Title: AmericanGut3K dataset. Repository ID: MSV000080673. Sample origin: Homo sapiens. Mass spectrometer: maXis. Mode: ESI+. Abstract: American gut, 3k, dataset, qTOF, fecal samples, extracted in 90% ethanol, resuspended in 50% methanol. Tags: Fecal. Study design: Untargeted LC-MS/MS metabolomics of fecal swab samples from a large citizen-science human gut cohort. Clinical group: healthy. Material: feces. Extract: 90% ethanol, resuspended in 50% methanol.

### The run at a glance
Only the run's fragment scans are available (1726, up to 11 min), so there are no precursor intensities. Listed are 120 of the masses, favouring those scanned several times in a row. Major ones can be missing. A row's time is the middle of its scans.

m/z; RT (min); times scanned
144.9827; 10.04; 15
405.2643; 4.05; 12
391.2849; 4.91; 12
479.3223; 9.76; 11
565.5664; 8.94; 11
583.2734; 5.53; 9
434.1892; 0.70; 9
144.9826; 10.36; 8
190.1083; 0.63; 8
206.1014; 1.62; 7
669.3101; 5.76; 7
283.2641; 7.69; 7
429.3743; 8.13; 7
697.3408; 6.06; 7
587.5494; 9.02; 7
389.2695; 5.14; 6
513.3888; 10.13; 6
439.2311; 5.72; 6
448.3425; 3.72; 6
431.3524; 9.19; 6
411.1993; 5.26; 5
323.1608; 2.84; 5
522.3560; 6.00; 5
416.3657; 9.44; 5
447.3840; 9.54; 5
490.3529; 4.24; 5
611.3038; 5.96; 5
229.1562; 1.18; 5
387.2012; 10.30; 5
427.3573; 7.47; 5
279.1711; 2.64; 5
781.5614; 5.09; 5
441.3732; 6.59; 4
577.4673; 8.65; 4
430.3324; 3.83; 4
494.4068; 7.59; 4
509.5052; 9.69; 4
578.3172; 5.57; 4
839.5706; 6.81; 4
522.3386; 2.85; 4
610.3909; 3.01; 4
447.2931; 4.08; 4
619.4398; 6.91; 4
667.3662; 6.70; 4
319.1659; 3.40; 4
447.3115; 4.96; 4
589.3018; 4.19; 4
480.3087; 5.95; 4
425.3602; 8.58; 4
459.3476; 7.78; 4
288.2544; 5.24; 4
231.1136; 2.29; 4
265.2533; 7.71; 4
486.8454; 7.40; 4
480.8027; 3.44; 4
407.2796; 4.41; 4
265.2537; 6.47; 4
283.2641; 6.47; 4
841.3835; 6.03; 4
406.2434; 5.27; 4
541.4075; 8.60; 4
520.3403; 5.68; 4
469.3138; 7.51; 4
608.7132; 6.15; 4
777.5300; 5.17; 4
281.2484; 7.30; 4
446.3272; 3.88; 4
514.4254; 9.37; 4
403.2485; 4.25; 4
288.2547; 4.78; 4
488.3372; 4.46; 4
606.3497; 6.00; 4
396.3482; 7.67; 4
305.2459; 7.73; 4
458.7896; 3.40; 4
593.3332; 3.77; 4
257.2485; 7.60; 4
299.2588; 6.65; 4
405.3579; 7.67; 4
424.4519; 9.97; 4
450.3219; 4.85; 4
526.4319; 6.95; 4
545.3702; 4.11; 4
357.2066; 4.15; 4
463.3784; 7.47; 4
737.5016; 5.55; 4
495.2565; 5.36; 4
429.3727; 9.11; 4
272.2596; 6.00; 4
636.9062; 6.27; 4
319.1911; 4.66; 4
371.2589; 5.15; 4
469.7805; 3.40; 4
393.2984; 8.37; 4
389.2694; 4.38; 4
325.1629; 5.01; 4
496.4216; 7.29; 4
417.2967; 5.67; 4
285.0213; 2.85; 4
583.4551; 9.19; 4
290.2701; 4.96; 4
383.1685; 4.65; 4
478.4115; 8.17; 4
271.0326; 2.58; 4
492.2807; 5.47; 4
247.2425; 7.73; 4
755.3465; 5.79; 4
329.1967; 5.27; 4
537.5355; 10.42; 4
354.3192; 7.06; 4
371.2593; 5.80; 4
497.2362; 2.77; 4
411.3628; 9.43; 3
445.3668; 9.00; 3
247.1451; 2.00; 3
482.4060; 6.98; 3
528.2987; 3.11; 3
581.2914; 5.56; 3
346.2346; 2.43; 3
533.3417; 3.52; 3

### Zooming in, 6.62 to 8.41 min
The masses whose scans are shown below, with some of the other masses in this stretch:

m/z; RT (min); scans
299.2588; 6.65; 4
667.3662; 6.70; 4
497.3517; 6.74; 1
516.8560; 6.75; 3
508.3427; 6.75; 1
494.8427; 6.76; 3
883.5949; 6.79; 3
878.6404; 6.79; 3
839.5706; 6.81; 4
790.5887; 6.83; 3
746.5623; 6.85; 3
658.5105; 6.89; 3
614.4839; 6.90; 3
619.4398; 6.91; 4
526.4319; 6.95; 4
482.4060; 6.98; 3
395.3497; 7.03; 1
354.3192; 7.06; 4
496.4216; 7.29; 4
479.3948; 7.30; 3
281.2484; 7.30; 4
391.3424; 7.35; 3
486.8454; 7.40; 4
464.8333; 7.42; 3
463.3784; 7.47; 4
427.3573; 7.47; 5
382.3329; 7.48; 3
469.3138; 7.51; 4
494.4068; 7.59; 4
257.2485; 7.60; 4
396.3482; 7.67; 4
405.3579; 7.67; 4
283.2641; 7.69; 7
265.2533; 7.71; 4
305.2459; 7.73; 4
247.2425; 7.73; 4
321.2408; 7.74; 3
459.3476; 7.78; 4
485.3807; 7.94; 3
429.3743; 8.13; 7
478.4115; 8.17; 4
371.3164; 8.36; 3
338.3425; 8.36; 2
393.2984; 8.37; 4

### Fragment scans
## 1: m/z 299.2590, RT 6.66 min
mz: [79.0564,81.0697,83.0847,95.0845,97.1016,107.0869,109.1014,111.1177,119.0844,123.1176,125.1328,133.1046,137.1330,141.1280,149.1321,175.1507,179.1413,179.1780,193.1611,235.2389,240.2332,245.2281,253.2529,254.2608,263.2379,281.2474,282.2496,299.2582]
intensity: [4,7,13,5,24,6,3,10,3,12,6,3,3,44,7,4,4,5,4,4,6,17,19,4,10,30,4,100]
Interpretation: Ion formula C18H35O3+; adduct and structure open.
Fragment ions: 81.0697 = C6H9+ | 97.1016 = C7H13+ | 107.0869 = C8H11+ | 109.1014 = C8H13+ | 111.1177 = C8H15+ | 123.1176 = C9H15+ | 125.1328 = C9H17+ | 137.1330 = C10H17+ | 141.1280 = C9H17O+ | 149.1321 = C11H17+ | 245.2281 = C18H29+ loss of 3 H2O | 253.2529 = C17H33O+ loss of CH2O2 | 263.2379 = C18H31O+ loss of 2 H2O | 281.2474 = C18H33O2+ loss of H2O | 299.2582 = precursor

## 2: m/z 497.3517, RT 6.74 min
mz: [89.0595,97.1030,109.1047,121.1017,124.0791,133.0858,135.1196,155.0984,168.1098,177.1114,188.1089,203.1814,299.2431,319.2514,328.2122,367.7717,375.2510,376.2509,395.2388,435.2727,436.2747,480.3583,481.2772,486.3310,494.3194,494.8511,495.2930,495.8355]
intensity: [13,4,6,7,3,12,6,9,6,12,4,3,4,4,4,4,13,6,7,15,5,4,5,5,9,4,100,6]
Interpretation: By mass alone: 121.1017 C9H13+, 89.0595 C4H9O2+. No confident formula. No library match.

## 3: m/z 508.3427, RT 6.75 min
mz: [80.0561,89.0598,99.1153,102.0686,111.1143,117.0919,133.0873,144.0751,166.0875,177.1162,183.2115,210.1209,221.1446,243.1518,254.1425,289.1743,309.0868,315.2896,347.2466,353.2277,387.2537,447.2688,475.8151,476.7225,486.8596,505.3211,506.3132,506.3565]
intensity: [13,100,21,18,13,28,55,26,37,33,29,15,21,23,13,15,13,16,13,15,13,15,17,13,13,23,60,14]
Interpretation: By mass alone: 166.0875 C9H12NO2+, 117.0919 C6H13O2+, 89.0598 C4H9O2+. No confident formula. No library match.

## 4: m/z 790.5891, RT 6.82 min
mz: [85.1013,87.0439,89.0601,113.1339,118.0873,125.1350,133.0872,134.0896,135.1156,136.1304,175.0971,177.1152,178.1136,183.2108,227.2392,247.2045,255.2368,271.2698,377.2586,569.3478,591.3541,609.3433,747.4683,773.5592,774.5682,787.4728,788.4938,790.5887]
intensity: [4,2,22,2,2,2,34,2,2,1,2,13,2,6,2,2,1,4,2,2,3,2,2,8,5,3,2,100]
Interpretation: Ion formula C39H84NO14+; adduct and structure open.
Fragment ions: 85.1013 = C6H13+ | 87.0439 = C4H7O2+ | 89.0601 = C4H9O2+ | 113.1339 = C8H17+ | 133.0872 = C6H13O3+ | 175.0971 = C8H15O4+ | 177.1152 = C11H15NO+• | 183.2108 = C13H27+ | 790.5887 = precursor

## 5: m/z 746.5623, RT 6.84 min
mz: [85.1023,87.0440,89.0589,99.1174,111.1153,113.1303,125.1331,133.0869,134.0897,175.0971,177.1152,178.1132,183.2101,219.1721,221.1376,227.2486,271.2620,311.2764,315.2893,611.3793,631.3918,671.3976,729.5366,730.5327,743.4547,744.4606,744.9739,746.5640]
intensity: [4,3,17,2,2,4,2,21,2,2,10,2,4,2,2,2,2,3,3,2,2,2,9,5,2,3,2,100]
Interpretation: Ion formula C37H80NO13+; adduct and structure open.
Fragment ions: 85.1023 = C6H13+ | 87.0440 = C4H7O2+ | 99.1174 = C7H15+ | 125.1331 = C9H17+ | 133.0869 = C6H13O3+ | 175.0971 = C8H15O4+ | 177.1152 = C11H15NO+• | 315.2893 = C19H39O3+ | 729.5366 = C37H77O13+ loss of NH3 | 730.5327 = C36H76NO13+ loss of CH4 | 746.5640 = precursor

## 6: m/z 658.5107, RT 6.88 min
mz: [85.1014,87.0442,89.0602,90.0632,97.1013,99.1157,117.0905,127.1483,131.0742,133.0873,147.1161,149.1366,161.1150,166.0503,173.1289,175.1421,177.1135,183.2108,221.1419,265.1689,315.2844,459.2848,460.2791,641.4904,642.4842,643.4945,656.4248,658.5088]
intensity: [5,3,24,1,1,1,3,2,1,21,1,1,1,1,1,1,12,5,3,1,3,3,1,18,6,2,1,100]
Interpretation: Ion formula C33H72NO11+; adduct and structure open.
Fragment ions: 85.1014 = C6H13+ | 87.0442 = C4H7O2+ | 89.0602 = C4H9O2+ | 97.1013 = C7H13+ | 117.0905 = C6H13O2+ | 127.1483 = C9H19+ | 133.0873 = C6H13O3+ | 166.0503 = C8H8NO3+ | 177.1135 = C8H17O4+ | 183.2108 = C13H27+ | 221.1419 = C13H19NO2+• | 460.2791 = C19H42NO11+ | 642.4842 = C32H68NO11+ loss of CH4 | 658.5088 = precursor

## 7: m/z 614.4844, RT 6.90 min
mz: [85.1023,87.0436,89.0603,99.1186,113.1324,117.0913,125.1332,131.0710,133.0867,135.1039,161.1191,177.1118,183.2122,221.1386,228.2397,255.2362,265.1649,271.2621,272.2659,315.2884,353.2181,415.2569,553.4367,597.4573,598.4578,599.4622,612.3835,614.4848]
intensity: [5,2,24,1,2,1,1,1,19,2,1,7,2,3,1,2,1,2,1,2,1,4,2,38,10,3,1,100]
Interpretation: Ion formula C31H68NO10+; adduct and structure open.
Fragment ions: 85.1023 = C6H13+ | 87.0436 = C4H7O2+ | 89.0603 = C4H9O2+ | 113.1324 = C8H17+ | 133.0867 = C6H13O3+ | 183.2122 = C13H27+ | 221.1386 = C10H21O5+ | 415.2569 = C18H39O10+ | 597.4573 = C31H65O10+ loss of NH3 | 614.4848 = precursor

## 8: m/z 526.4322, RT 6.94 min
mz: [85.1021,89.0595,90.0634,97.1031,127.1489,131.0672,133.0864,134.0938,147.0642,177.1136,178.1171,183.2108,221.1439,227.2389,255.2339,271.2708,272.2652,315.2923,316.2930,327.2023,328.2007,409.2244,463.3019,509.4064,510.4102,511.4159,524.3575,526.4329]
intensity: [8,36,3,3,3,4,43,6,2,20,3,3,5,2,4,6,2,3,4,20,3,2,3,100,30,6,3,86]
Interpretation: C27H60NO8+; most likely C27H56O8 as [M+NH4]+. No structure assigned.
Fragment ions: 85.1021 = C6H13+ | 255.2339 = C16H31O2+ | 327.2023 = C14H31O8+ | 509.4064 = C27H57O8+ loss of NH3 | 526.4329 = precursor
Structure candidates for C27H56O8 [M+NH4]+, most likely first: CCCCCCCCCCCCCOCCOCCOCCOCCOCCOCCOCCO: 23% | CC(C)CCCCCCCCCCOCCOCCOCCOCCOCCOCCOCCO: 16% | something else: 61%

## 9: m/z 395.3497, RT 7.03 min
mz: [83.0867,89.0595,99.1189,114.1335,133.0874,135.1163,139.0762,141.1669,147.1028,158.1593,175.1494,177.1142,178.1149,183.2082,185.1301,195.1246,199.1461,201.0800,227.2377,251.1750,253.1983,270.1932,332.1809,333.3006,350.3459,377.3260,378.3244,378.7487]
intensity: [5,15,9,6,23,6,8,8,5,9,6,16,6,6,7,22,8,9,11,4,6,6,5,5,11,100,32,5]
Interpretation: Precursor loses NH3 to 378.3244. By mass alone: 147.1028 C7H15O3+, 89.0595 C4H9O2+. No confident formula. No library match.

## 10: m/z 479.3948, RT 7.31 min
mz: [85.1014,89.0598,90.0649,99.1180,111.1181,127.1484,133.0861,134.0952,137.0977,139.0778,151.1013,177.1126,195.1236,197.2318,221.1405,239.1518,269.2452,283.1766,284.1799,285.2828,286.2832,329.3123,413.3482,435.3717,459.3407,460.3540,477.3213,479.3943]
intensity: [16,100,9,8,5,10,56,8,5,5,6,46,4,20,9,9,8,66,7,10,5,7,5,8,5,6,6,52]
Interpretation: C26H55O7+; most likely C26H54O7 as [M+H]+. No structure assigned. Likely class: Organooxygen compounds.
Fragment ions: 85.1014 = C6H13+ | 99.1180 = C7H15+ | 111.1181 = C8H15+ | 127.1484 = C9H19+ | 137.0977 = C9H13O+ | 195.1236 = C8H19O5+ | 283.1766 = C12H27O7+ | 435.3717 = C24H51O6+ loss of C2H4O | 479.3943 = precursor
Structure candidates for C26H54O7 [M+H]+, most likely first: 3,6,9,12,15,18-Hexaoxadotriacontan-1-ol, CCCCCCCCCCCCCCOCCOCCOCCOCCOCCOCCO: 47% | something else: 53%

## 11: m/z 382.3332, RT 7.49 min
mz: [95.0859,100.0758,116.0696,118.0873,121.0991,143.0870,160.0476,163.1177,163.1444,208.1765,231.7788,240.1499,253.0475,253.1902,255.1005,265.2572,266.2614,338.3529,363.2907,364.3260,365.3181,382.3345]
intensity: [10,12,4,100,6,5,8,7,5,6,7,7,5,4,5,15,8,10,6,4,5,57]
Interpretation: C23H44NO3+; most likely C23H43NO3 as [M+H]+. No structure assigned. Likely class: Carboxylic acids and derivatives.
Fragment ions: 95.0859 = C7H11+ | 100.0758 = C5H10NO+ | 118.0873 = C5H12NO2+ | 143.0870 = C11H11+ | 382.3345 = precursor

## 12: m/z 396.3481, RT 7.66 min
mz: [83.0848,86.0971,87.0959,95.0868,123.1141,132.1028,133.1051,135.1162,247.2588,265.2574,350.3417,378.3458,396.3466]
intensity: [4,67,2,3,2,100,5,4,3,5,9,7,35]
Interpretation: FA 18:1 amide of leucine, C24H45NO3, [M+H]+ (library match).
Fragment ions: 86.0971 = C5H12N+ | 95.0868 = C7H11+ | 132.1028 = C6H14NO2+ | 350.3417 = C23H44NO+ loss of CH2O2 | 396.3466 = precursor

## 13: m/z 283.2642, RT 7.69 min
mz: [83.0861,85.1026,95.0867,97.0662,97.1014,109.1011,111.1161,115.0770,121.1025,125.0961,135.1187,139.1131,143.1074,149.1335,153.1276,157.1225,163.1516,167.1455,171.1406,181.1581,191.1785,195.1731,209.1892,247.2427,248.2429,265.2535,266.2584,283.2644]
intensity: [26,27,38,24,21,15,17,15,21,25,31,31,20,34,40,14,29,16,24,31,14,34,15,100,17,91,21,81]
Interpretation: Ion formula C18H35O2+; adduct and structure open.
Fragment ions: 83.0861 = C6H11+ | 95.0867 = C7H11+ | 97.0662 = C6H9O+ | 97.1014 = C7H13+ | 109.1011 = C8H13+ | 121.1025 = C9H13+ | 125.0961 = C8H13O+ | 139.1131 = C9H15O+ | 143.1074 = C8H15O2+ | 149.1335 = C11H17+ | 153.1276 = C10H17O+ | 157.1225 = C9H17O2+ | 247.2427 = C18H31+ loss of 2 H2O | 265.2535 = C18H33O+ loss of H2O | 283.2644 = precursor

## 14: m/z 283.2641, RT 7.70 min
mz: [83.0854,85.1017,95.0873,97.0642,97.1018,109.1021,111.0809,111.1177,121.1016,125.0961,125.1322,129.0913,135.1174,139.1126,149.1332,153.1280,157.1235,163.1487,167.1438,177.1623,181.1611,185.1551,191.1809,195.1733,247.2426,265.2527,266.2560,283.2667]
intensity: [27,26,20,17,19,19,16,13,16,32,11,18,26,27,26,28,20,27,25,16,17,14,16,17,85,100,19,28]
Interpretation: Ion formula C18H35O2+; adduct and structure open.
Fragment ions: 83.0854 = C6H11+ | 85.1017 = C6H13+ | 97.1018 = C7H13+ | 109.1021 = C8H13+ | 111.0809 = C7H11O+ | 111.1177 = C8H15+ | 121.1016 = C9H13+ | 125.0961 = C8H13O+ | 125.1322 = C9H17+ | 129.0913 = C7H13O2+ | 135.1174 = C10H15+ | 139.1126 = C9H15O+ | 149.1332 = C11H17+ | 153.1280 = C10H17O+ | 157.1235 = C9H17O2+ | 167.1438 = C11H19O+ | 185.1551 = C11H21O2+ loss of C7H14 | 247.2426 = C18H31+ loss of 2 H2O | 265.2527 = C18H33O+ loss of H2O | 283.2667 = precursor

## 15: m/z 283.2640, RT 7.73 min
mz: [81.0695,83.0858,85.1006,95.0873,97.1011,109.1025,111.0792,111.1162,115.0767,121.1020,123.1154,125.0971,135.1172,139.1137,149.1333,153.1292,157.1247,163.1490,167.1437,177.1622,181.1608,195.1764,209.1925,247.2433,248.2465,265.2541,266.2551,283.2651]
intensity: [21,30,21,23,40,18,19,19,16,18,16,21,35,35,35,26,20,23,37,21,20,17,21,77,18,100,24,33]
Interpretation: Ion formula C18H35O2+; adduct and structure open.
Fragment ions: 81.0695 = C6H9+ | 83.0858 = C6H11+ | 85.1006 = C6H13+ | 97.1011 = C7H13+ | 109.1025 = C8H13+ | 115.0767 = C6H11O2+ | 121.1020 = C9H13+ | 125.0971 = C8H13O+ | 135.1172 = C10H15+ | 149.1333 = C11H17+ | 167.1437 = C11H19O+ | 247.2433 = C18H31+ loss of 2 H2O | 265.2541 = C18H33O+ loss of H2O | 283.2651 = precursor

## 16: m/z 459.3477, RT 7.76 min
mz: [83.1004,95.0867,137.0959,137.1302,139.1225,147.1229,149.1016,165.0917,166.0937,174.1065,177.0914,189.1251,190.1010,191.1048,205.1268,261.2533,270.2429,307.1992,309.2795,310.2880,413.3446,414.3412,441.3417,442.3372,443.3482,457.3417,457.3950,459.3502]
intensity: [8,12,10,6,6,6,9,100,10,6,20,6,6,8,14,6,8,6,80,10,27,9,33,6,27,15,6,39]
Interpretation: Ion formula C29H47O4+; adduct and structure open. Likely class: Prenol lipids.
Fragment ions: 95.0867 = C7H11+ | 137.0959 = C9H13O+ | 165.0917 = C10H13O2+ | 177.0914 = C11H13O2+ | 309.2795 = C20H37O2+ | 413.3446 = C28H45O2+ loss of CH2O2 | 459.3502 = precursor

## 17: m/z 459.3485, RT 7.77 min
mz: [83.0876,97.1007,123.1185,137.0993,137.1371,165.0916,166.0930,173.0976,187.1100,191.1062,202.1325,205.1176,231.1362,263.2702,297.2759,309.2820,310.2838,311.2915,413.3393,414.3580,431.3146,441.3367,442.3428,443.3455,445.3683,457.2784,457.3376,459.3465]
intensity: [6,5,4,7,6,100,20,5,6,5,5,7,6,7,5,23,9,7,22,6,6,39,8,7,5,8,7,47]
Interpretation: Ion formula C29H47O4+; adduct and structure open.
Fragment ions: 97.1007 = C7H13+ | 165.0916 = C10H13O2+ | 173.0976 = C12H13O+ | 441.3367 = C29H45O3+ loss of H2O | 459.3465 = precursor

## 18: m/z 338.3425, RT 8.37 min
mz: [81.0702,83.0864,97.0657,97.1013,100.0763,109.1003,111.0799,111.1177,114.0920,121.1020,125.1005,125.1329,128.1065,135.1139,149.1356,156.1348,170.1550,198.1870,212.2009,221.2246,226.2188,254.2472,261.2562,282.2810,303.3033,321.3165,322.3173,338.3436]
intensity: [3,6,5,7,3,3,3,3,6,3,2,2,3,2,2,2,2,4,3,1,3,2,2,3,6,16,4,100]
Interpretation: C22H44NO+; most likely C22H43NO as [M+H]+. No structure assigned.
Fragment ions: 81.0702 = C6H9+ | 83.0864 = C6H11+ | 97.0657 = C6H9O+ | 97.1013 = C7H13+ | 100.0763 = C5H10NO+ | 111.1177 = C8H15+ | 114.0920 = C6H12NO+ | 121.1020 = C9H13+ | 125.1329 = C9H17+ | 170.1550 = C10H20NO+ | 198.1870 = C12H24NO+ | 212.2009 = C13H26NO+ | 282.2810 = C18H36NO+ loss of C4H8 | 321.3165 = C22H41O+ loss of NH3 | 338.3436 = precursor

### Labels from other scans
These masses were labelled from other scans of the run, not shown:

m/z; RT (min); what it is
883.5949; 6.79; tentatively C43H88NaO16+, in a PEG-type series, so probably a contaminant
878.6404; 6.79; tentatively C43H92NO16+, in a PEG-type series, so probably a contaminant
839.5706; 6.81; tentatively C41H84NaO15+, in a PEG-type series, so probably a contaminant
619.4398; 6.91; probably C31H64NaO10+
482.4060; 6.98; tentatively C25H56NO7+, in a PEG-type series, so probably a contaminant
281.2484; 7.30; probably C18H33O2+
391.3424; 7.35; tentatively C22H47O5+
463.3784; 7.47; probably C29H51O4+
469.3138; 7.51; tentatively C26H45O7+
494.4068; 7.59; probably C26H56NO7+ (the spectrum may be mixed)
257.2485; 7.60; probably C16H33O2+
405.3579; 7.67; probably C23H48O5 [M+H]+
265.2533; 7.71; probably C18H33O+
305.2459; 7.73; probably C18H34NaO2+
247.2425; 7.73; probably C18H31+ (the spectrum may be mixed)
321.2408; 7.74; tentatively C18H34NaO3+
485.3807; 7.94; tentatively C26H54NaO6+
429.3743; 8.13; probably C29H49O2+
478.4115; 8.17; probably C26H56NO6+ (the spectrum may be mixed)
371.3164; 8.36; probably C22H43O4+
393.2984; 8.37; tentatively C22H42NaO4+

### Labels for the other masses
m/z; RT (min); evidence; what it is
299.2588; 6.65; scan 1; C18H35O3+
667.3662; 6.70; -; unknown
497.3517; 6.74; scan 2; unknown
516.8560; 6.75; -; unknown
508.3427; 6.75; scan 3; unknown
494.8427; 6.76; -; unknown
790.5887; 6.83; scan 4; C39H84NO14+, in a PEG-type series, so probably a contaminant
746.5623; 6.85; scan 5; C37H80NO13+, in a PEG-type series, so probably a contaminant
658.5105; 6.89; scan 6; C33H72NO11+, in a PEG-type series, so probably a contaminant
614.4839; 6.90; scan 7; C31H68NO10+, in a PEG-type series, so probably a contaminant
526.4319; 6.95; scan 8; probably C27H56O8 [M+NH4]+, in a PEG-type series, so probably a contaminant
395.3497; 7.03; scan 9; unknown
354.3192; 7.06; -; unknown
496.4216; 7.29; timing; probably [M+NH4]+ of the molecule that gives 479.3948 (C26H54O7)
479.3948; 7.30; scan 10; probably C26H54O7 [M+H]+
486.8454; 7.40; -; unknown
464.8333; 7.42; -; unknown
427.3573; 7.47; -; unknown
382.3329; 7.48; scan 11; probably C23H43NO3 [M+H]+
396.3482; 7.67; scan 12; putatively FA 18:1 amide of leucine, C24H45NO3 [M+H]+
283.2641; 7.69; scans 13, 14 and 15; C18H35O2+
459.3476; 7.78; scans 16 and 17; C29H47O4+
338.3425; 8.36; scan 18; probably C22H43NO [M+H]+

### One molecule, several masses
- At 7.30 min, 2 masses probably come from one molecule, C26H54O7: 479.3948 [M+H]+ and 496.4216 [M+NH4]+.